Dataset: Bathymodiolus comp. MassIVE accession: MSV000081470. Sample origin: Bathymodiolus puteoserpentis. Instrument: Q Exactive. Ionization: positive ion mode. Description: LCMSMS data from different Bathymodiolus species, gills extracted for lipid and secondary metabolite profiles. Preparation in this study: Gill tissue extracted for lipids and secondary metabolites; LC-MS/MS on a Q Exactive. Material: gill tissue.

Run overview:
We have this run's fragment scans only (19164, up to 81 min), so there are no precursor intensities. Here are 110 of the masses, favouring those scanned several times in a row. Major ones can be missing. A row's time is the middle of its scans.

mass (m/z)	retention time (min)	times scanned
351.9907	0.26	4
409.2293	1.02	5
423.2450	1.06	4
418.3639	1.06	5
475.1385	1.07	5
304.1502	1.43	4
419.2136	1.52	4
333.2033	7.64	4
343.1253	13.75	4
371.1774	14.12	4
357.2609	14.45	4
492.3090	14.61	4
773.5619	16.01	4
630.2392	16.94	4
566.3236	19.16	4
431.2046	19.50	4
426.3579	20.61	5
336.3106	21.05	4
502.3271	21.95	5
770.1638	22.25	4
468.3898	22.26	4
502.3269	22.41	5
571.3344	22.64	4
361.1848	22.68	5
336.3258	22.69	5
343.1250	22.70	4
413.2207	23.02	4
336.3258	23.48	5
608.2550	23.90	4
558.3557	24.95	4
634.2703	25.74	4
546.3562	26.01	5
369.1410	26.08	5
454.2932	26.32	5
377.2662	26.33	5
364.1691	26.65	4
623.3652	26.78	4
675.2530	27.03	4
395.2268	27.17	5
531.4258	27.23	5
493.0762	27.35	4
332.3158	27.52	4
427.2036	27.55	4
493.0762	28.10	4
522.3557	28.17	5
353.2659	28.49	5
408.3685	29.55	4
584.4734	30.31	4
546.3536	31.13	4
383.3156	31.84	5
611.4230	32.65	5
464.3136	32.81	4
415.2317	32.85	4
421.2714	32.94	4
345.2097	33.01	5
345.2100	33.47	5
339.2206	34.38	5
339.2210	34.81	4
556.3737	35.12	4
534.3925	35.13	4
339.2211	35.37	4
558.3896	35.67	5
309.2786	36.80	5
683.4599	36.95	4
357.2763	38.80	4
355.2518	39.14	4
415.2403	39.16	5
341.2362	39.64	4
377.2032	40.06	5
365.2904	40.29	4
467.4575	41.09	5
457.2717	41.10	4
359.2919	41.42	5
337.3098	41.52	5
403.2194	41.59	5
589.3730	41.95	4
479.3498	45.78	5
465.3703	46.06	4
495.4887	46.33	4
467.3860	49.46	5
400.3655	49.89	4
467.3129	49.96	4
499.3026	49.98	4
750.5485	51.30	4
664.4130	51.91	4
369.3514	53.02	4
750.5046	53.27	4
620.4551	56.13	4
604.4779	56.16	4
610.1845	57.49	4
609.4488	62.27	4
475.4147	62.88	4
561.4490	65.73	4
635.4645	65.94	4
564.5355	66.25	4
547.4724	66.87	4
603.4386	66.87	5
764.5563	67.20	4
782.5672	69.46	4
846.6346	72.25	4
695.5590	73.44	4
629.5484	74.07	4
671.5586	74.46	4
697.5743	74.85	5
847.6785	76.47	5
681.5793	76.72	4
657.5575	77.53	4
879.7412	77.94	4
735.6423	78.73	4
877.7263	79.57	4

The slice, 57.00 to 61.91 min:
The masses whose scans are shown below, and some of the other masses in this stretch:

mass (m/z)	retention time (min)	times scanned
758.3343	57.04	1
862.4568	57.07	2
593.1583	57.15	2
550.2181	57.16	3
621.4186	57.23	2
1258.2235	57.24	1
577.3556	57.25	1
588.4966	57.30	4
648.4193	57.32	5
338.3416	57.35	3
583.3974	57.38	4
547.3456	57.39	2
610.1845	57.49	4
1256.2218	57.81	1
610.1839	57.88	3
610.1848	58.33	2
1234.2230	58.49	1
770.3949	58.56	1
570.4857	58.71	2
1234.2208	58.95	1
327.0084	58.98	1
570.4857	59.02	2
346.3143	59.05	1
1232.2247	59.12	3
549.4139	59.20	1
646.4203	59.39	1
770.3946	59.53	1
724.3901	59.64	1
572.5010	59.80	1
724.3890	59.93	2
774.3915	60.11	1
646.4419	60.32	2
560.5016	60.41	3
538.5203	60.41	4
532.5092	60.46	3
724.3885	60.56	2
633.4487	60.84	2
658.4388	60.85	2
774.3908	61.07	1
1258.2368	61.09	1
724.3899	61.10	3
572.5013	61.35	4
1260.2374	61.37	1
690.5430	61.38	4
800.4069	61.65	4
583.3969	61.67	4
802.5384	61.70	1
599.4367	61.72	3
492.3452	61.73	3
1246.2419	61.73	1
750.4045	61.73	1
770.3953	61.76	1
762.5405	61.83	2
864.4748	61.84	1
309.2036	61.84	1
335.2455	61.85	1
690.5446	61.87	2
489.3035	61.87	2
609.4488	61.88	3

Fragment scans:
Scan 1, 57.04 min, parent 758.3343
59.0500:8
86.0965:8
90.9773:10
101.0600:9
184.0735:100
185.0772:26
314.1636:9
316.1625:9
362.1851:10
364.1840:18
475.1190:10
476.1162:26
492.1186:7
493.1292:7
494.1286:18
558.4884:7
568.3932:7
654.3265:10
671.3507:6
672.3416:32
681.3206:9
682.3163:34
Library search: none. No confident formula. Low-mass fragments fit 101.0600 C5H9O2+, 86.0965 C5H12N+.

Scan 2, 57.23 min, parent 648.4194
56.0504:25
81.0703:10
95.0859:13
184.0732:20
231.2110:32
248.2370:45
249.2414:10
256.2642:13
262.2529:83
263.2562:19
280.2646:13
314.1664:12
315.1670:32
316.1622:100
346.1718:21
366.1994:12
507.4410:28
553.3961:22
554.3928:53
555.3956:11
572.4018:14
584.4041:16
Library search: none. No confident formula. Mass differences fit CH2O2 + H2O to 584.4041. Low-mass fragments fit 95.0859 C7H11+, 81.0703 C6H9+.

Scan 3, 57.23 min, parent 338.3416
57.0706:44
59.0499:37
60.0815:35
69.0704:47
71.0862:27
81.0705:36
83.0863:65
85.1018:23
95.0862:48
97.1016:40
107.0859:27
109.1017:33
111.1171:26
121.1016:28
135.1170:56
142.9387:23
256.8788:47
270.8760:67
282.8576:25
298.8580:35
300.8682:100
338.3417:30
Composition C22H44NO+; not identified further.
Peak formulas, by exact mass:
- 338.3417 = precursor
- 135.1170 = C10H15+
- 121.1016 = C9H13+
- 111.1171 = C8H15+
- 109.1017 = C8H13+
- 107.0859 = C8H11+
- 97.1016 = C7H13+
- 95.0862 = C7H11+
- 85.1018 = C6H13+
- 83.0863 = C6H11+
- 81.0705 = C6H9+
- 71.0862 = C5H11+
- 69.0704 = C5H9+
- 60.0815 = C3H10N+
- 59.0499 = C3H7O+
- 57.0706 = C4H9+

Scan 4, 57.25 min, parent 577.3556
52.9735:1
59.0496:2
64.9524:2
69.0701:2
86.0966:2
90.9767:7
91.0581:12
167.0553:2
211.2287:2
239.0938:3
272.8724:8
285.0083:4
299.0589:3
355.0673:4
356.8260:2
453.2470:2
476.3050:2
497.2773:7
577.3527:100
Likely siloxane background ion. This scan alone may not settle the call.

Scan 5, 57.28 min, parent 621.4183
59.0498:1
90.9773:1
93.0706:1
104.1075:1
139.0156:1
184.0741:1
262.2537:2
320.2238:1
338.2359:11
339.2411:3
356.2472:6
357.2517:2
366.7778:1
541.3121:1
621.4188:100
Tentative composition C30H62NaO11+. Another ion of the same compound would help confirm this.

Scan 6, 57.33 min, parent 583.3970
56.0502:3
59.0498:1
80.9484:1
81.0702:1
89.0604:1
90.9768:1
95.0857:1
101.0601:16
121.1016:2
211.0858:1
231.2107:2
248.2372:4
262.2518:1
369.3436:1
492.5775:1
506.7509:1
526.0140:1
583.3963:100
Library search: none. No confident formula. Low-mass fragments fit 121.1016 C9H13+, 101.0601 C5H9O2+, 95.0857 C7H11+, 89.0604 C4H9O2+, 81.0702 C6H9+, 59.0498 C3H7O+, 56.0502 C3H6N+.

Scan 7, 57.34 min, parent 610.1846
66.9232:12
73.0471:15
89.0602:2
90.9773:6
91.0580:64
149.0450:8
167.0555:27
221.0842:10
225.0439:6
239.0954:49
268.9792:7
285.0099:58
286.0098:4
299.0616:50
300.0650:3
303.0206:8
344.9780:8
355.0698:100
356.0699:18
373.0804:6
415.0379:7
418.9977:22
Likely siloxane background ion.

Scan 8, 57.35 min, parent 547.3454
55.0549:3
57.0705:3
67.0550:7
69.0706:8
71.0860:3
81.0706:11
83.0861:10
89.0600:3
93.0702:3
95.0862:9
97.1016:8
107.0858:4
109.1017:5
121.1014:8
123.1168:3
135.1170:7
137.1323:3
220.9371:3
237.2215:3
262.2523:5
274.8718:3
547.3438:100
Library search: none. Tentative formulas, best first: C32H51O5S+ 0.35; C26H52NaO10+ 0.19. Low-mass fragments fit 137.1323 C10H17+, 135.1170 C10H15+, 123.1168 C9H15+, 121.1014 C9H13+, 109.1017 C8H13+, 107.0858 C8H11+, 97.1016 C7H13+, 95.0862 C7H11+, 93.0702 C7H9+, 89.0600 C4H9O2+, 83.0861 C6H11+, 81.0706 C6H9+, 71.0860 C5H11+, 69.0706 C5H9+, 67.0550 C5H7+, 57.0705 C4H9+, 55.0549 C4H7+. Possible markers: 89.0600 (polyethylene glycol unit).

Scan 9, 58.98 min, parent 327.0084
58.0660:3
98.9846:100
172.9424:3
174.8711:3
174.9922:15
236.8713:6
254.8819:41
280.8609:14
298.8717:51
Tentative composition C9H19Cl3O4P+. Class: Organic phosphoric acids and derivatives.
Candidates for C9H18Cl3O4P [M+H]+, with the chance of each:
- 0.22 Tris(1-chloro-2-propyl)phosphate, CC(CCl)OP(=O)(OC(C)CCl)OC(C)CCl
- 0.78 not listed

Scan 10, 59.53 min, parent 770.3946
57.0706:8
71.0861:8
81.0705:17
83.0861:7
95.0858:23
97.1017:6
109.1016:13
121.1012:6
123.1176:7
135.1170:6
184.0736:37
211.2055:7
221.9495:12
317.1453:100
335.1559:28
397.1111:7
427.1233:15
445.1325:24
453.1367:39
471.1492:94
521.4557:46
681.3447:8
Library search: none. No confident formula. Low-mass fragments fit 135.1170 C10H15+, 123.1176 C9H15+, 121.1012 C9H13+, 109.1016 C8H13+, 97.1017 C7H13+, 95.0858 C7H11+, 83.0861 C6H11+, 81.0705 C6H9+, 71.0861 C5H11+, 57.0706 C4H9+.

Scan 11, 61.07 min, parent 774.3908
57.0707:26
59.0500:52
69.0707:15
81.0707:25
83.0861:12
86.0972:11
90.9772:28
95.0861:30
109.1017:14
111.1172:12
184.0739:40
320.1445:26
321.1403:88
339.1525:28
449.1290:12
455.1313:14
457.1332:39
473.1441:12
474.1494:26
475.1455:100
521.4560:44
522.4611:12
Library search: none. No confident formula. Low-mass fragments fit 111.1172 C8H15+, 109.1017 C8H13+, 95.0861 C7H11+, 86.0972 C5H12N+, 83.0861 C6H11+, 81.0707 C6H9+, 69.0707 C5H9+.

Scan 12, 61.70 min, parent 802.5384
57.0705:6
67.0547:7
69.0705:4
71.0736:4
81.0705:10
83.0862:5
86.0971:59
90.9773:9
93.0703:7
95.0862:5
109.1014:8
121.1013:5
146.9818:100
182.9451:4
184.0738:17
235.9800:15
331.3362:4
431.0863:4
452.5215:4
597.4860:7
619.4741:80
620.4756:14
Tentative composition C44H78NNaO8P+. Class: Glycerophospholipids.
Peak formulas, by exact mass:
- 452.5215 = C31H66N+
- 182.9451 = C4HNaO5P+
- 146.9818 = C2H5NaO4P+
- 121.1013 = C9H13+
- 109.1014 = C8H13+
- 95.0862 = C7H11+
- 93.0703 = C7H9+
- 86.0971 = C5H12N+
- 83.0862 = C6H11+
- 81.0705 = C6H9+
- 67.0547 = C5H7+
- 57.0705 = C4H9+

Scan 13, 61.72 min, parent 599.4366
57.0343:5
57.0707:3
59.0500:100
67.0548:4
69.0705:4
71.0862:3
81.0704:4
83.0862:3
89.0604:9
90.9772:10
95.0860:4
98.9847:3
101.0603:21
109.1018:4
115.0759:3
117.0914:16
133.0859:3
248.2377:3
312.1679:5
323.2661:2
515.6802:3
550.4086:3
[M+H]+ of C30H62O11; a weak lead is CC(O)COC(C)COC(C)COC(C)COC(C)COCC(C)OCC(C)OCC(C)OCC(C)OCC(C)O or something close to it. Class: Organooxygen compounds.
Peak formulas, by exact mass:
- 117.0914 = C6H13O2+
- 101.0603 = C5H9O2+
- 89.0604 = C4H9O2+
- 81.0704 = C6H9+
- 69.0705 = C5H9+
- 59.0500 = C3H7O+
- 57.0343 = C3H5O+

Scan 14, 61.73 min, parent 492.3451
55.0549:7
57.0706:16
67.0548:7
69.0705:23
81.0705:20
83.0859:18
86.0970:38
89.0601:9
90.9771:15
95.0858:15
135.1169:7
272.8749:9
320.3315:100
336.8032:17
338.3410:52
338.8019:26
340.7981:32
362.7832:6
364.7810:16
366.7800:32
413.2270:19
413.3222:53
Likely the lipid LPE O-20:2 (C25H50NO6P, [M+H]+).

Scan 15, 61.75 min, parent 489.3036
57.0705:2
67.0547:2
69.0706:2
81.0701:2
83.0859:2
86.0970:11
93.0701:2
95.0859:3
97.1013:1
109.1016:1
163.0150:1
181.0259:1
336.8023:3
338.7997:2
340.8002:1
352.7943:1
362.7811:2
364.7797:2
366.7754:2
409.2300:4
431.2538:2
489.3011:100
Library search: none. No confident formula. Low-mass fragments fit 109.1016 C8H13+, 97.1013 C7H13+, 95.0859 C7H11+, 93.0701 C7H9+, 86.0970 C5H12N+, 83.0859 C6H11+, 81.0701 C6H9+, 69.0706 C5H9+, 67.0547 C5H7+, 57.0705 C4H9+.

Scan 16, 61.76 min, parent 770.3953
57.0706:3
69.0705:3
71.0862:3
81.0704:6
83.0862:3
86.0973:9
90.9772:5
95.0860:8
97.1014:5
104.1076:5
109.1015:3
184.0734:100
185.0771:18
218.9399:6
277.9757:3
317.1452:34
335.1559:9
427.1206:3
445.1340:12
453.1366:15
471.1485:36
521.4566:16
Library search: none. No confident formula. Low-mass fragments fit 97.1014 C7H13+, 95.0860 C7H11+, 86.0973 C5H12N+, 81.0704 C6H9+.

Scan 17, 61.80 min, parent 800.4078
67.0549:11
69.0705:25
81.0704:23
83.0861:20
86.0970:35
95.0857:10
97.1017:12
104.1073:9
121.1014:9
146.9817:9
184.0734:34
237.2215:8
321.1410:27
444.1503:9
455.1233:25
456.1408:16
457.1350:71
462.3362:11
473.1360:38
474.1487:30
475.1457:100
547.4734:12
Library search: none. No confident formula. Low-mass fragments fit 121.1014 C9H13+, 104.1073 C5H14NO+, 97.1017 C7H13+, 95.0857 C7H11+, 86.0970 C5H12N+, 83.0861 C6H11+, 81.0704 C6H9+, 69.0705 C5H9+, 67.0549 C5H7+.

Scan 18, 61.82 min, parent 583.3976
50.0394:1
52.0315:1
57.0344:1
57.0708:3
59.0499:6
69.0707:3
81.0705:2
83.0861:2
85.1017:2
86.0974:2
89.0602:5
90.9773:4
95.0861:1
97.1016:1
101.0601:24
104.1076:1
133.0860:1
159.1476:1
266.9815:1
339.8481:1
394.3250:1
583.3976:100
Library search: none. No confident formula. Low-mass fragments fit 133.0860 C6H13O3+, 104.1076 C5H14NO+, 101.0601 C5H9O2+, 97.1016 C7H13+, 95.0861 C7H11+, 89.0602 C4H9O2+, 85.1017 C6H13+, 83.0861 C6H11+, 81.0705 C6H9+, 69.0707 C5H9+, 59.0499 C3H7O+. Possible markers: 89.0602 (polyethylene glycol unit).

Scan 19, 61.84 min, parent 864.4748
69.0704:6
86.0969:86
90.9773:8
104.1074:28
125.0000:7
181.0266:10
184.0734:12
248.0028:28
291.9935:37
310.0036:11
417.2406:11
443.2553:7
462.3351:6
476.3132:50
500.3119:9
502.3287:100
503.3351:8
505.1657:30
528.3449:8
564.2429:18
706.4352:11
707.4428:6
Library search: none. No confident formula. Low-mass fragments fit 104.1074 C5H14NO+, 86.0969 C5H12N+, 69.0704 C5H9+. Possible markers: 104.1074 (choline).

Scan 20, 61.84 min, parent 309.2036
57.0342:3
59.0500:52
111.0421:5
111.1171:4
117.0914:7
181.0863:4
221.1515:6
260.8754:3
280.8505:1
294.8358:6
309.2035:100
[M+Na]+ of C16H30O4; a weak lead is 2,2,4-Trimethyl-1,3-pentadienol diisobutyrate, CC(C)C(=O)OCC(C)(C)C(OC(=O)C(C)C)C(C)C or something close to it.
Candidates for C16H30O4 [M+Na]+, with the chance of each:
- 0.30 2,2,4-Trimethyl-1,3-pentadienol diisobutyrate, CC(C)C(=O)OCC(C)(C)C(OC(=O)C(C)C)C(C)C
- 0.70 not listed
Peak formulas, by exact mass:
- 309.2035 = precursor
- 221.1515 = C12H22NaO2+ (C4H8O2 lost)
- 117.0914 = C6H13O2+
- 111.1171 = C8H15+
- 111.0421 = C4H8NaO2+
- 59.0500 = C3H7O+
- 57.0342 = C3H5O+

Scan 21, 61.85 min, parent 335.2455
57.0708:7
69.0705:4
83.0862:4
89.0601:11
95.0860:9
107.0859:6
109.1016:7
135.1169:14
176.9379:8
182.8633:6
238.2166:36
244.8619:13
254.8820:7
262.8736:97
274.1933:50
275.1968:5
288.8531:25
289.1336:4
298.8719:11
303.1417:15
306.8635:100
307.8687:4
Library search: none. No confident formula. Low-mass fragments fit 135.1169 C10H15+, 109.1016 C8H13+, 107.0859 C8H11+, 95.0860 C7H11+, 89.0601 C4H9O2+.

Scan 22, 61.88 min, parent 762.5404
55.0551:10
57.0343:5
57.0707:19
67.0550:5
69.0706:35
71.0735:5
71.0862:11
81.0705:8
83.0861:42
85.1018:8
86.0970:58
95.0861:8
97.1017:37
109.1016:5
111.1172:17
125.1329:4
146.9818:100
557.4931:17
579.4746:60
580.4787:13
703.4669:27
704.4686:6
C42H78NNaO7P+; most likely C42H78NO7P as [M+Na]+. No structure assigned. Class: Glycerophospholipids.
Peak formulas, by exact mass:
- 146.9818 = C2H5NaO4P+
- 111.1172 = C8H15+
- 109.1016 = C8H13+
- 97.1017 = C7H13+
- 95.0861 = C7H11+
- 86.0970 = C5H12N+
- 85.1018 = C6H13+
- 83.0861 = C6H11+
- 81.0705 = C6H9+
- 71.0862 = C5H11+
- 69.0706 = C5H9+
- 67.0550 = C5H7+
- 57.0707 = C4H9+
- 57.0343 = C3H5O+
- 55.0551 = C4H7+

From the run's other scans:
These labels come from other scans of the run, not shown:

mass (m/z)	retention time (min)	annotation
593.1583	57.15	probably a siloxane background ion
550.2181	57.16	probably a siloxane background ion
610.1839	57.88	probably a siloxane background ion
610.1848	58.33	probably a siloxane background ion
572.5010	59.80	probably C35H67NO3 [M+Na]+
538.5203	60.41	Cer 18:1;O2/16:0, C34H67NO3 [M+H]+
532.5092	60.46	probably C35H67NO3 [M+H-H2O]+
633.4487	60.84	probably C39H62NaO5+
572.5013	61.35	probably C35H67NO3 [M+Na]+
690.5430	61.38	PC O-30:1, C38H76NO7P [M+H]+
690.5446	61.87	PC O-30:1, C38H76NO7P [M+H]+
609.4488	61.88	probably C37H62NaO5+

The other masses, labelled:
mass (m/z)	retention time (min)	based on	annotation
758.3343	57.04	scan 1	not assigned
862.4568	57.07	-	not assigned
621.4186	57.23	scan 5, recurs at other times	tentatively C30H62NaO11+ (perhaps background, or a peak's tail)
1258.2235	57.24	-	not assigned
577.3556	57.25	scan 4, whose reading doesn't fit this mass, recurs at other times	not assigned (perhaps background, or a peak's tail)
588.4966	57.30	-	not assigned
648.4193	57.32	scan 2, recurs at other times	not assigned (perhaps background, or a peak's tail)
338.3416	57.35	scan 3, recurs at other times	C22H44NO+ (perhaps background, or a peak's tail)
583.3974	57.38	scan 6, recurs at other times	not assigned (perhaps background, or a peak's tail)
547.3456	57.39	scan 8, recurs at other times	not assigned (perhaps background, or a peak's tail)
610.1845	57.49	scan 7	probably a siloxane background ion
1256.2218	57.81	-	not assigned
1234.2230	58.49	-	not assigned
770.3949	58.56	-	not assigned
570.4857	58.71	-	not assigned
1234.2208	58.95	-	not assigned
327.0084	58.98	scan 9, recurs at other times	tentatively C9H19Cl3O4P+ (perhaps background, or a peak's tail)
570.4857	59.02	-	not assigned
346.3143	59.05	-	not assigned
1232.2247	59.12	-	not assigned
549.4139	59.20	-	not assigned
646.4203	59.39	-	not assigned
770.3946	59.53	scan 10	not assigned
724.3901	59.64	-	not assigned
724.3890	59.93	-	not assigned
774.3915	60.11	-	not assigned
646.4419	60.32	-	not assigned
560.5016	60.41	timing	probably [M+Na]+ of the molecule that gives 538.5203 (Cer 18:1;O2/16:0)
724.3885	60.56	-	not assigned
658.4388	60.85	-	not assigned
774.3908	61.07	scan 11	not assigned
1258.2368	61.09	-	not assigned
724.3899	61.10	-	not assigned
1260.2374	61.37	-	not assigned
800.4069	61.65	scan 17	not assigned
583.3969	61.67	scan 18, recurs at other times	not assigned (perhaps background, or a peak's tail)
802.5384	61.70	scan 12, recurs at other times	tentatively C44H78NNaO8P+ (perhaps background, or a peak's tail)
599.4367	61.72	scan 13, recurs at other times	tentatively CC(O)COC(C)COC(C)COC(C)COC(C)COCC(C)OCC(C)OCC(C)OCC(C)OCC(C)O or an isomer, C30H62O11 [M+H]+, usually a lab contaminant (perhaps background, or a peak's tail)
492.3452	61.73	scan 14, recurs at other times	likely LPE O-20:2, C25H50NO6P [M+H]+ (perhaps background, or a peak's tail)
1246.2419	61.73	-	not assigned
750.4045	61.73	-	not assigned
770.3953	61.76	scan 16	not assigned
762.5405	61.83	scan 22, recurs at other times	probably C42H78NO7P [M+Na]+ (perhaps background, or a peak's tail)
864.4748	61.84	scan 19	not assigned
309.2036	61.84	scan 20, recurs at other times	tentatively 2,2,4-Trimethyl-1,3-pentadienol diisobutyrate or an isomer, C16H30O4 [M+Na]+, usually a lab contaminant (perhaps background, or a peak's tail)
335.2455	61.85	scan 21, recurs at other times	not assigned (perhaps background, or a peak's tail)
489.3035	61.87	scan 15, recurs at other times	not assigned (perhaps background, or a peak's tail)

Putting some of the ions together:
- At 60.41 min, 2 masses probably come from one molecule, Cer 18:1;O2/16:0 (C34H67NO3): 538.5203 [M+H]+ and 560.5016 [M+Na]+.